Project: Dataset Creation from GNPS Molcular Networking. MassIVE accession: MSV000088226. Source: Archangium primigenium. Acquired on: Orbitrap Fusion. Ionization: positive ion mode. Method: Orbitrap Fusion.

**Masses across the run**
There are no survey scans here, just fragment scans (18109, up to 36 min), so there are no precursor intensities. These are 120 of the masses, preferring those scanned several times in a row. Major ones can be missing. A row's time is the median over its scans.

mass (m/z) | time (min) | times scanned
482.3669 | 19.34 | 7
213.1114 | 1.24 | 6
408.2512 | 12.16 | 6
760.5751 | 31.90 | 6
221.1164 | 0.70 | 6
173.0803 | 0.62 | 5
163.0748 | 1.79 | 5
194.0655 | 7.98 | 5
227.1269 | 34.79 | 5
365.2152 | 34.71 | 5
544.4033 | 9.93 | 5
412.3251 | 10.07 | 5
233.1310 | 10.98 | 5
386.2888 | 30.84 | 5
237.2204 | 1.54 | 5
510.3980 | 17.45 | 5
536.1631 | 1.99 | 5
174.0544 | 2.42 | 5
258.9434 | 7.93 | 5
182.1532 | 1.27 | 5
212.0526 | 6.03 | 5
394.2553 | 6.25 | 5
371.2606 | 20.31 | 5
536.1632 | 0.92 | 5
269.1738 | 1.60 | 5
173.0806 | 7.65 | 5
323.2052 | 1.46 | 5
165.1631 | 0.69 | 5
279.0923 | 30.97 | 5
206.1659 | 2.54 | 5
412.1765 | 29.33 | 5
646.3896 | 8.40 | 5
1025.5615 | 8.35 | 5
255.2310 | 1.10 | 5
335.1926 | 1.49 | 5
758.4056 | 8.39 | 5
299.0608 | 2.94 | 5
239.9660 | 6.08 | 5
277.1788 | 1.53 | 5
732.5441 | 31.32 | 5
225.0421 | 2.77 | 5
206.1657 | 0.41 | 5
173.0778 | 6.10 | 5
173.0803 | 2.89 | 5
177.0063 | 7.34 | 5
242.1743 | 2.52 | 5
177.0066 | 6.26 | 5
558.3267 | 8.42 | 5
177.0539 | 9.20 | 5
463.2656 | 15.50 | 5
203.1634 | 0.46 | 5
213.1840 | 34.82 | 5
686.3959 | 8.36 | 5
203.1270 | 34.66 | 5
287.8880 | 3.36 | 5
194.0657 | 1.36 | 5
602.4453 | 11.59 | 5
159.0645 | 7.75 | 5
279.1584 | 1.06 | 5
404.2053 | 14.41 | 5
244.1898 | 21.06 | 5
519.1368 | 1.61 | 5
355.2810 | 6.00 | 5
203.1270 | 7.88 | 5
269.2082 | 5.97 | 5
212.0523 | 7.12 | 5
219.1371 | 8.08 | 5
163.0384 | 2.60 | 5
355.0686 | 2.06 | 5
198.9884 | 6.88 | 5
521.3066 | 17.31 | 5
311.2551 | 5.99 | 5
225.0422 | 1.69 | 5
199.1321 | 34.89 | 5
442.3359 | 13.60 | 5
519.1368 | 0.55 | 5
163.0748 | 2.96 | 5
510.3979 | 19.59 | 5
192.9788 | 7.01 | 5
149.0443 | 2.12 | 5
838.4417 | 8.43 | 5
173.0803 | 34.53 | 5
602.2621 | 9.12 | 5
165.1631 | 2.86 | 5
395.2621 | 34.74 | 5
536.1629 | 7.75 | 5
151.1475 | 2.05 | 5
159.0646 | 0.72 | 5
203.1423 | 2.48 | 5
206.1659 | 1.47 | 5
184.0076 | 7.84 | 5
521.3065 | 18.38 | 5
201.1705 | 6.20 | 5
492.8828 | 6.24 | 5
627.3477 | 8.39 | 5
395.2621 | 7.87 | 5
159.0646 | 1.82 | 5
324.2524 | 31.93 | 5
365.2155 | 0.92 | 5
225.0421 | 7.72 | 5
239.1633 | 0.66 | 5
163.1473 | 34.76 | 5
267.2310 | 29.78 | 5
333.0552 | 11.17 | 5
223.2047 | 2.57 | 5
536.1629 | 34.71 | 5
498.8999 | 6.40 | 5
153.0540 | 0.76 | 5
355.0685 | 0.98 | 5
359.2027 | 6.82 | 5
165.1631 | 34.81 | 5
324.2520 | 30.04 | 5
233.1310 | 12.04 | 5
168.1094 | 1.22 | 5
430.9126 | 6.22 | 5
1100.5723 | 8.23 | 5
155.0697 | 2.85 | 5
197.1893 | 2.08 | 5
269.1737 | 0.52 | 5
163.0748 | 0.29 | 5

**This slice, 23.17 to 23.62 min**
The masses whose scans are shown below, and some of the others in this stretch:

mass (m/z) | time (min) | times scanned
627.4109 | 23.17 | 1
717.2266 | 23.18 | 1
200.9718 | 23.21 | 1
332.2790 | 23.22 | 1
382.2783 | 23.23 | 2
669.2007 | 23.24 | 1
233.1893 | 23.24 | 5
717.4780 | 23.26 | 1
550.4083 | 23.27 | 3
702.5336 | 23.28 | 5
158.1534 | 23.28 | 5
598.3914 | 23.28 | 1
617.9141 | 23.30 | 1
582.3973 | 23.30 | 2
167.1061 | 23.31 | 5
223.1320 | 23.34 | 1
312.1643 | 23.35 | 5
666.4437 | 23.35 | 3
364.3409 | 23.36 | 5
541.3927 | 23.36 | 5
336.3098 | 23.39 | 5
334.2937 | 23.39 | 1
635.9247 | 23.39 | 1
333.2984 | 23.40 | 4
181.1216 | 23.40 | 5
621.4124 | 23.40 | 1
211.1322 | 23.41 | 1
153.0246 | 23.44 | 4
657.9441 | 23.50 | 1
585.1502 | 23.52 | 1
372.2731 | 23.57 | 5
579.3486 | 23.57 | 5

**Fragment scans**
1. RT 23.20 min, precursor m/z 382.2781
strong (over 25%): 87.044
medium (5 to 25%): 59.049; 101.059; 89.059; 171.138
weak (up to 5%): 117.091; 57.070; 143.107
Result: Ion C18H40NO7+, likely [M+NH4]+ of C18H36O7; structure open.
Peak formulas, by exact mass: m/z 171.138 C10H19O2+ | m/z 117.091 C6H13O2+ | m/z 101.059 C5H9O2+ | m/z 89.059 C4H9O2+ | m/z 87.044 C4H7O2+ | m/z 59.049 C3H7O+

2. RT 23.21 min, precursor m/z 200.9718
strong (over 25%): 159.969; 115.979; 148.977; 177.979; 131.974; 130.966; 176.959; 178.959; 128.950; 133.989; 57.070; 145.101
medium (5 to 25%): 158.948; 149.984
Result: Reads as inorganic or metal-containing ion.

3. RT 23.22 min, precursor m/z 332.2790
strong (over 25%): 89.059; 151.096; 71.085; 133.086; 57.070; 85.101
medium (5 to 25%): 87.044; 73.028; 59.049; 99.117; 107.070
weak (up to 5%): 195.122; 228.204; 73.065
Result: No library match. Ranked ion formulas (unconfirmed): C18H38NO4+ 0.32. By mass alone: 151.096 C6H15O4+, 107.070 C4H11O3+, 99.117 C7H15+, 89.059 C4H9O2+, 87.044 C4H7O2+, 85.101 C6H13+, 73.028 C3H5O2+, 71.085 C5H11+, 59.049 C3H7O+, 57.070 C4H9+.

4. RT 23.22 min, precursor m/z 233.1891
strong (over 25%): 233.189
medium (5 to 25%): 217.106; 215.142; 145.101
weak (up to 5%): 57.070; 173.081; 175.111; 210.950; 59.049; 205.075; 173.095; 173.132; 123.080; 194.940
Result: The ion is C16H25O+. This ion alone may not settle the call.

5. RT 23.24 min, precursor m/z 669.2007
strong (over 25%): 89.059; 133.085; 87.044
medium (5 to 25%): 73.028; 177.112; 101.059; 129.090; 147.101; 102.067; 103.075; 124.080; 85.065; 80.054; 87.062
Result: Best formula C30H36O17 as [M+H]+; not identified further.
Peak formulas, by exact mass: m/z 177.112 C8H17O4+ | m/z 147.101 C7H15O3+ | m/z 129.090 C7H13O2+ | m/z 103.075 C5H11O2+ | m/z 101.059 C5H9O2+ | m/z 89.059 C4H9O2+ | m/z 87.044 C4H7O2+ | m/z 85.065 C5H9O+ | m/z 73.028 C3H5O2+

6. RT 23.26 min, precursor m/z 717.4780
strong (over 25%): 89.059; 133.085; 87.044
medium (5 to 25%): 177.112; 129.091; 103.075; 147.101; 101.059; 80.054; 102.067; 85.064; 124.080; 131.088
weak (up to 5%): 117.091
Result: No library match. Ranked ion formulas (unconfirmed): C39H65N4O8+ 0.08. By mass alone: 147.101 C7H15O3+, 129.091 C7H13O2+, 103.075 C5H11O2+, 101.059 C5H9O2+, 89.059 C4H9O2+, 87.044 C4H7O2+, 85.064 C5H9O+.

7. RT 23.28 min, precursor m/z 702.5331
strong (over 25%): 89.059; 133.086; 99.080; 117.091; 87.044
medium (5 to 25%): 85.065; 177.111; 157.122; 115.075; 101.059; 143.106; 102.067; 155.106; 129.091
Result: Ion C35H76NO12+, likely [M+NH4]+ of C35H72O12; structure open.
Peak formulas, by exact mass: m/z 177.111 C8H17O4+ | m/z 157.122 C9H17O2+ | m/z 155.106 C9H15O2+ | m/z 143.106 C8H15O2+ | m/z 129.091 C7H13O2+ | m/z 117.091 C6H13O2+ | m/z 115.075 C6H11O2+ | m/z 101.059 C5H9O2+ | m/z 99.080 C6H11O+ | m/z 89.059 C4H9O2+ | m/z 87.044 C4H7O2+ | m/z 85.065 C5H9O+

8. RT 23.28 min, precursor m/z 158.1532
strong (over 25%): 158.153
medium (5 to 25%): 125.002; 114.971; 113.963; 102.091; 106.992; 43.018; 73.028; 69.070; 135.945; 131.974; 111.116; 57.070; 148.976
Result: Ion C9H20NO+, likely [M+H]+ of C9H19NO; structure open.

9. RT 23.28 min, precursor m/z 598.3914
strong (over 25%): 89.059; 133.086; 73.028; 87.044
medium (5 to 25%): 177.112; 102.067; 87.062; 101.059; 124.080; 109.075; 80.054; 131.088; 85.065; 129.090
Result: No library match. Ranked ion formulas (unconfirmed): C32H56NO9+ 0.13. By mass alone: 129.090 C7H13O2+, 101.059 C5H9O2+, 89.059 C4H9O2+, 87.044 C4H7O2+, 85.065 C5H9O+, 73.028 C3H5O2+.

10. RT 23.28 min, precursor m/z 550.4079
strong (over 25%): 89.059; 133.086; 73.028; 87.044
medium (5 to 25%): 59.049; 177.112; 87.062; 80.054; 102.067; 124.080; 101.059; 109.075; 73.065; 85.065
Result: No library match. Formula: undetermined. By mass alone: 101.059 C5H9O2+, 89.059 C4H9O2+, 87.044 C4H7O2+, 85.065 C5H9O+, 73.065 C4H9O+, 73.028 C3H5O2+, 59.049 C3H7O+.

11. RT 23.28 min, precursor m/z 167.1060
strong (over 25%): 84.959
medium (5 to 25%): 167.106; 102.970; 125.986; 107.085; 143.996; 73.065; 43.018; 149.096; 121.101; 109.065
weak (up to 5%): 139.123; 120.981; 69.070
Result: Ion C10H15O2+, likely [M+H]+ of C10H14O2; structure open. Much of the strong signal is not assigned to this ion.

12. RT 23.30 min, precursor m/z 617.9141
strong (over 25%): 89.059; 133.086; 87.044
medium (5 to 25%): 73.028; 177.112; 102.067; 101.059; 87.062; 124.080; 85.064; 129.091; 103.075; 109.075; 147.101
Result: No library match. Formula: undetermined. By mass alone: 147.101 C7H15O3+, 129.091 C7H13O2+, 103.075 C5H11O2+, 101.059 C5H9O2+, 89.059 C4H9O2+, 87.044 C4H7O2+, 85.064 C5H9O+, 73.028 C3H5O2+.

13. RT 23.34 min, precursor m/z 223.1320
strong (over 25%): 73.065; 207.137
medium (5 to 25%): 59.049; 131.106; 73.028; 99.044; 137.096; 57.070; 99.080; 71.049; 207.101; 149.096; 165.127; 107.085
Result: Ion C13H19O3+, likely [M+H]+ of C13H18O3; structure open.
Peak formulas, by exact mass: m/z 207.101 C12H15O3+ (loss of CH4) | m/z 165.127 C11H17O+ (loss of C2H2O2) | m/z 149.096 C10H13O+ (loss of C3H6O2) | m/z 137.096 C9H13O+ (loss of C4H6O2) | m/z 131.106 C7H15O2+ (loss of C6H4O) | m/z 107.085 C8H11+ (loss of C5H8O3) | m/z 99.080 C6H11O+ (loss of C7H8O2) | m/z 99.044 C5H7O2+ (loss of C8H12O) | m/z 73.065 C4H9O+ (loss of C9H10O2) | m/z 73.028 C3H5O2+ (loss of C10H14O) | m/z 71.049 C4H7O+ (loss of C9H12O2) | m/z 59.049 C3H7O+ (loss of C10H12O2) | m/z 57.070 C4H9+ (loss of C9H10O3)

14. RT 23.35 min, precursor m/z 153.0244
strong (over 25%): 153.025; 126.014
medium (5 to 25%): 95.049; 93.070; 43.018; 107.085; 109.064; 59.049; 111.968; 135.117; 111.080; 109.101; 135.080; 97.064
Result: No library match. Formula: undetermined. Neutral losses: HCN to 126.014.

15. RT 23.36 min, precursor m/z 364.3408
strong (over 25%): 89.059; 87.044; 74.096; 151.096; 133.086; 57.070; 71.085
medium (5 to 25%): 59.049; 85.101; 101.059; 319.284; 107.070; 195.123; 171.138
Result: Tentative composition C20H46NO4+.
Peak formulas, by exact mass: m/z 319.284 C18H39O4+ (loss of C2H7N) | m/z 171.138 C10H19O2+ | m/z 151.096 C6H15O4+ | m/z 107.070 C4H11O3+ | m/z 101.059 C5H9O2+ | m/z 87.044 C4H7O2+ | m/z 85.101 C6H13+ | m/z 71.085 C5H11+ | m/z 59.049 C3H7O+ | m/z 57.070 C4H9+

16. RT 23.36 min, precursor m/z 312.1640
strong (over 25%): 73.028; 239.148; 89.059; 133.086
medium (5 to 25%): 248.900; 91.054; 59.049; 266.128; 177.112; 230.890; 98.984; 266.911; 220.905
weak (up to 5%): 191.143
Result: Ion C12H26NO8+, likely [M+NH4]+ of C12H22O8; structure open.
Structure candidates for C12H22O8 [M+NH4]+, most likely first: 0.14 O=COCCOCCOCCOCCOCCOC=O (in silico) | 0.07 O=C(O)CCOCCOCCOCCOCCC(=O)O | 0.79 something else
Peak formulas, by exact mass: m/z 239.148 C10H23O6+ (loss of C2H3NO2) | m/z 177.112 C8H17O4+ (loss of C4H9NO4) | m/z 91.054 C7H7+ | m/z 89.059 C4H9O2+ | m/z 73.028 C3H5O2+ | m/z 59.049 C3H7O+

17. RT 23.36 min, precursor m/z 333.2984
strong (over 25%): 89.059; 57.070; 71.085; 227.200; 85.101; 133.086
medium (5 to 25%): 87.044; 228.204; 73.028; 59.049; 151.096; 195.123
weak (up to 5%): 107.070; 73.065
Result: [M+H]+ of C19H40O4; a weak lead is 2-[2-(2-tridecoxyethoxy)ethoxy]ethanol, CCCCCCCCCCCCCOCCOCCOCCO or something close to it. Class: Organooxygen compounds.
Structure candidates for C19H40O4 [M+H]+, most likely first: 0.30 2-[2-(2-tridecoxyethoxy)ethoxy]ethanol, CCCCCCCCCCCCCOCCOCCOCCO | 0.04 2-[2-[2-(11-methyldodecoxy)ethoxy]ethoxy]ethanol, CC(C)CCCCCCCCCCOCCOCCOCCO | 0.66 something else
Peak formulas, by exact mass: m/z 151.096 C6H15O4+ (loss of C13H26) | m/z 107.070 C4H11O3+ | m/z 87.044 C4H7O2+ | m/z 85.101 C6H13+ | m/z 73.065 C4H9O+ | m/z 73.028 C3H5O2+ | m/z 71.085 C5H11+ | m/z 59.049 C3H7O+ | m/z 57.070 C4H9+

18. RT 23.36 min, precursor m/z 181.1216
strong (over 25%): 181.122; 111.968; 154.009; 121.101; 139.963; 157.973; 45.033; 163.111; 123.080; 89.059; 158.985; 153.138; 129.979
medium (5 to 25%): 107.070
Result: Ion C11H17O2+, likely [M+H]+ of C11H16O2; structure open.

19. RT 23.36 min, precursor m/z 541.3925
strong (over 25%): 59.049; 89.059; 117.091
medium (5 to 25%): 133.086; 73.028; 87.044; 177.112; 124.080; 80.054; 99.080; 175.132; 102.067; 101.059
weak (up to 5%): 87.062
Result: The ion is C27H57O10+.
Peak formulas, by exact mass: m/z 177.112 C8H17O4+ | m/z 175.132 C9H19O3+ | m/z 117.091 C6H13O2+ | m/z 101.059 C5H9O2+ | m/z 99.080 C6H11O+ | m/z 89.059 C4H9O2+ | m/z 87.044 C4H7O2+ | m/z 73.028 C3H5O2+ | m/z 59.049 C3H7O+

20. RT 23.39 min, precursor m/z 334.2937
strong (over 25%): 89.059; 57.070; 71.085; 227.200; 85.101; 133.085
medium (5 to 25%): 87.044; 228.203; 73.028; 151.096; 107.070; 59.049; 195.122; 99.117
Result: Tentative composition C18H40NO4+.
Structure candidates for C18H36O4 [M+NH4]+, most likely first: 0.25 2-[2-(2-dodec-1-enoxyethoxy)ethoxy]ethanol, CCCCCCCCCCC=COCCOCCOCCO | 0.75 something else
Peak formulas, by exact mass: m/z 151.096 C6H15O4+ (loss of C12H25N) | m/z 107.070 C4H11O3+ | m/z 99.117 C7H15+ | m/z 87.044 C4H7O2+ | m/z 85.101 C6H13+ | m/z 73.028 C3H5O2+ | m/z 71.085 C5H11+ | m/z 59.049 C3H7O+ | m/z 57.070 C4H9+

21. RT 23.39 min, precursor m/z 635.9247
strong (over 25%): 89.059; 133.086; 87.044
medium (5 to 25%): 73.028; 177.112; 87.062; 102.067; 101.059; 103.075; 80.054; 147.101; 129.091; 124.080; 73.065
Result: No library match. Formula: undetermined. By mass alone: 147.101 C7H15O3+, 129.091 C7H13O2+, 103.075 C5H11O2+, 101.059 C5H9O2+, 89.059 C4H9O2+, 87.044 C4H7O2+, 73.065 C4H9O+, 73.028 C3H5O2+.

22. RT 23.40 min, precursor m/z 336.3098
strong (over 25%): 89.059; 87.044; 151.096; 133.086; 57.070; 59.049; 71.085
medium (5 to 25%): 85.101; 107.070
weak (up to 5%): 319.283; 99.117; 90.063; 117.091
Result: [M+NH4]+ of C18H38O4; a weak lead is Triethylene Glycol Monododecyl Ether, CCCCCCCCCCCCOCCOCCOCCO or something close to it. Class: Organooxygen compounds.
Peak formulas, by exact mass: m/z 151.096 C6H15O4+ (loss of C12H27N) | m/z 107.070 C4H11O3+ | m/z 87.044 C4H7O2+ | m/z 85.101 C6H13+ | m/z 71.085 C5H11+ | m/z 59.049 C3H7O+ | m/z 57.070 C4H9+

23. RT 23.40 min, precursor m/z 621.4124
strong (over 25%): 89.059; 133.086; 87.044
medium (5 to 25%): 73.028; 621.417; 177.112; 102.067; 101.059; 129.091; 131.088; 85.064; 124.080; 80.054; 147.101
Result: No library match. Formula: undetermined. By mass alone: 147.101 C7H15O3+, 129.091 C7H13O2+, 101.059 C5H9O2+, 89.059 C4H9O2+, 87.044 C4H7O2+, 85.064 C5H9O+, 73.028 C3H5O2+.

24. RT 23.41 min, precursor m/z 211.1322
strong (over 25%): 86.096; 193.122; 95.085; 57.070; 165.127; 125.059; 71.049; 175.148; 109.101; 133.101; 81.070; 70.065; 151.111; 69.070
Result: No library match. Formula: undetermined. Neutral losses: H2O to 193.122, CH2O2 to 165.127, C2H4O2 to 151.111. By mass alone: 165.127 C11H17O+, 151.111 C10H15O+, 125.059 C7H9O2+, 109.101 C8H13+, 95.085 C7H11+, 86.096 C5H12N+, 81.070 C6H9+, 71.049 C4H7O+, 69.070 C5H9+, 57.070 C4H9+.

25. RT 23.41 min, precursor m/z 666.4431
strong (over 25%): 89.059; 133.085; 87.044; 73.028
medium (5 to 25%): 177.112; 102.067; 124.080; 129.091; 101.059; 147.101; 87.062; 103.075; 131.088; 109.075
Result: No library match. Formula: undetermined. By mass alone: 147.101 C7H15O3+, 129.091 C7H13O2+, 103.075 C5H11O2+, 101.059 C5H9O2+, 89.059 C4H9O2+, 87.044 C4H7O2+, 73.028 C3H5O2+.

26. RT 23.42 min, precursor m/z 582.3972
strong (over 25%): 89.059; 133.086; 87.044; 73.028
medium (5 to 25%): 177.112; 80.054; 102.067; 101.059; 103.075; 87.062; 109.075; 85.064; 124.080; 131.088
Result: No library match. Ranked ion formulas (unconfirmed): C32H56NO8+ 0.44. By mass alone: 103.075 C5H11O2+, 101.059 C5H9O2+, 89.059 C4H9O2+, 87.044 C4H7O2+, 85.064 C5H9O+, 73.028 C3H5O2+.

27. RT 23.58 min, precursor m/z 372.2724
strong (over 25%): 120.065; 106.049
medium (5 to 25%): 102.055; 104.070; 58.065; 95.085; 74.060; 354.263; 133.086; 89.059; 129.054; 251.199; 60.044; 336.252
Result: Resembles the [M+H]+ spectrum of FA 14:1 amide of threonine (m/z 328.2482); the precursor differs by +C2H4O. Ion C20H38NO5+, neutral C20H37NO5. The formula is firmer than the structure.
Peak formulas, by exact mass: m/z 354.263 C20H36NO4+ (loss of H2O) | m/z 120.065 C4H10NO3+ | m/z 106.049 C3H8NO3+ | m/z 104.070 C4H10NO2+ | m/z 102.055 C4H8NO2+ | m/z 95.085 C7H11+ | m/z 74.060 C3H8NO+ | m/z 60.044 C2H6NO+

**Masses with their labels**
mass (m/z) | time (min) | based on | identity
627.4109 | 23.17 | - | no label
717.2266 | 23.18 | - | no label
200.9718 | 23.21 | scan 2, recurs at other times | probably an inorganic or metal-containing ion (perhaps background, or a peak's tail)
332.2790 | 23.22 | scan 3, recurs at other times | no label (perhaps background, or a peak's tail)
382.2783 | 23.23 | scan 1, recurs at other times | probably C18H36O7 [M+NH4]+ (perhaps background, or a peak's tail)
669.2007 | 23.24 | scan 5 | probably C30H36O17 [M+H]+
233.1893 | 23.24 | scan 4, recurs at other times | probably C16H25O+ (perhaps background, or a peak's tail)
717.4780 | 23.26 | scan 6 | no label
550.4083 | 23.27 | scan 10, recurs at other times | no label (perhaps background, or a peak's tail)
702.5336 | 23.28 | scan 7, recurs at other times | probably C35H72O12 [M+NH4]+ (perhaps background, or a peak's tail)
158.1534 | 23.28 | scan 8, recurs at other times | probably C9H19NO [M+H]+ (perhaps background, or a peak's tail)
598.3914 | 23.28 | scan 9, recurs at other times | no label (perhaps background, or a peak's tail)
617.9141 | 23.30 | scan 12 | no label
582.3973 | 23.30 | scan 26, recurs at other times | no label (perhaps background, or a peak's tail)
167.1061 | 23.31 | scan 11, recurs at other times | probably C10H14O2 [M+H]+ (the spectrum may be mixed) (perhaps background, or a peak's tail)
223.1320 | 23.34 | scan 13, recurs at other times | probably C13H18O3 [M+H]+ (perhaps background, or a peak's tail)
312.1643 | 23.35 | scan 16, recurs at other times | probably C12H22O8 [M+NH4]+ (perhaps background, or a peak's tail)
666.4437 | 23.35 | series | probably an ethoxylated polymer, in a series with steps of C2H4O
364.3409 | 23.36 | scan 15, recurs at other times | tentatively C20H46NO4+ (perhaps background, or a peak's tail)
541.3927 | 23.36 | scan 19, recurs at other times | C27H57O10+ (perhaps background, or a peak's tail)
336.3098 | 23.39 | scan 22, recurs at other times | tentatively Triethylene Glycol Monododecyl Ether or an isomer, C18H38O4 [M+NH4]+, usually a lab contaminant (perhaps background, or a peak's tail)
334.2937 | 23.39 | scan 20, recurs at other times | tentatively C18H40NO4+ (perhaps background, or a peak's tail)
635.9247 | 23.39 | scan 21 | no label
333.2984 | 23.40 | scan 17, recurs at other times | tentatively 2-[2-(2-tridecoxyethoxy)ethoxy]ethanol or an isomer, C19H40O4 [M+H]+, usually a lab contaminant (perhaps background, or a peak's tail)
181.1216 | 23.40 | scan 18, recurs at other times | probably C11H16O2 [M+H]+ (perhaps background, or a peak's tail)
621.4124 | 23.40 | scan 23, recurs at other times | no label (perhaps background, or a peak's tail)
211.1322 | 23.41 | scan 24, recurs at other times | no label (perhaps background, or a peak's tail)
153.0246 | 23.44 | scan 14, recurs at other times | no label (perhaps background, or a peak's tail)
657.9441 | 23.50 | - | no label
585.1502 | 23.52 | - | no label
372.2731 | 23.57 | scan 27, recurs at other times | probably C20H37NO5 [M+H]+ (perhaps background, or a peak's tail)
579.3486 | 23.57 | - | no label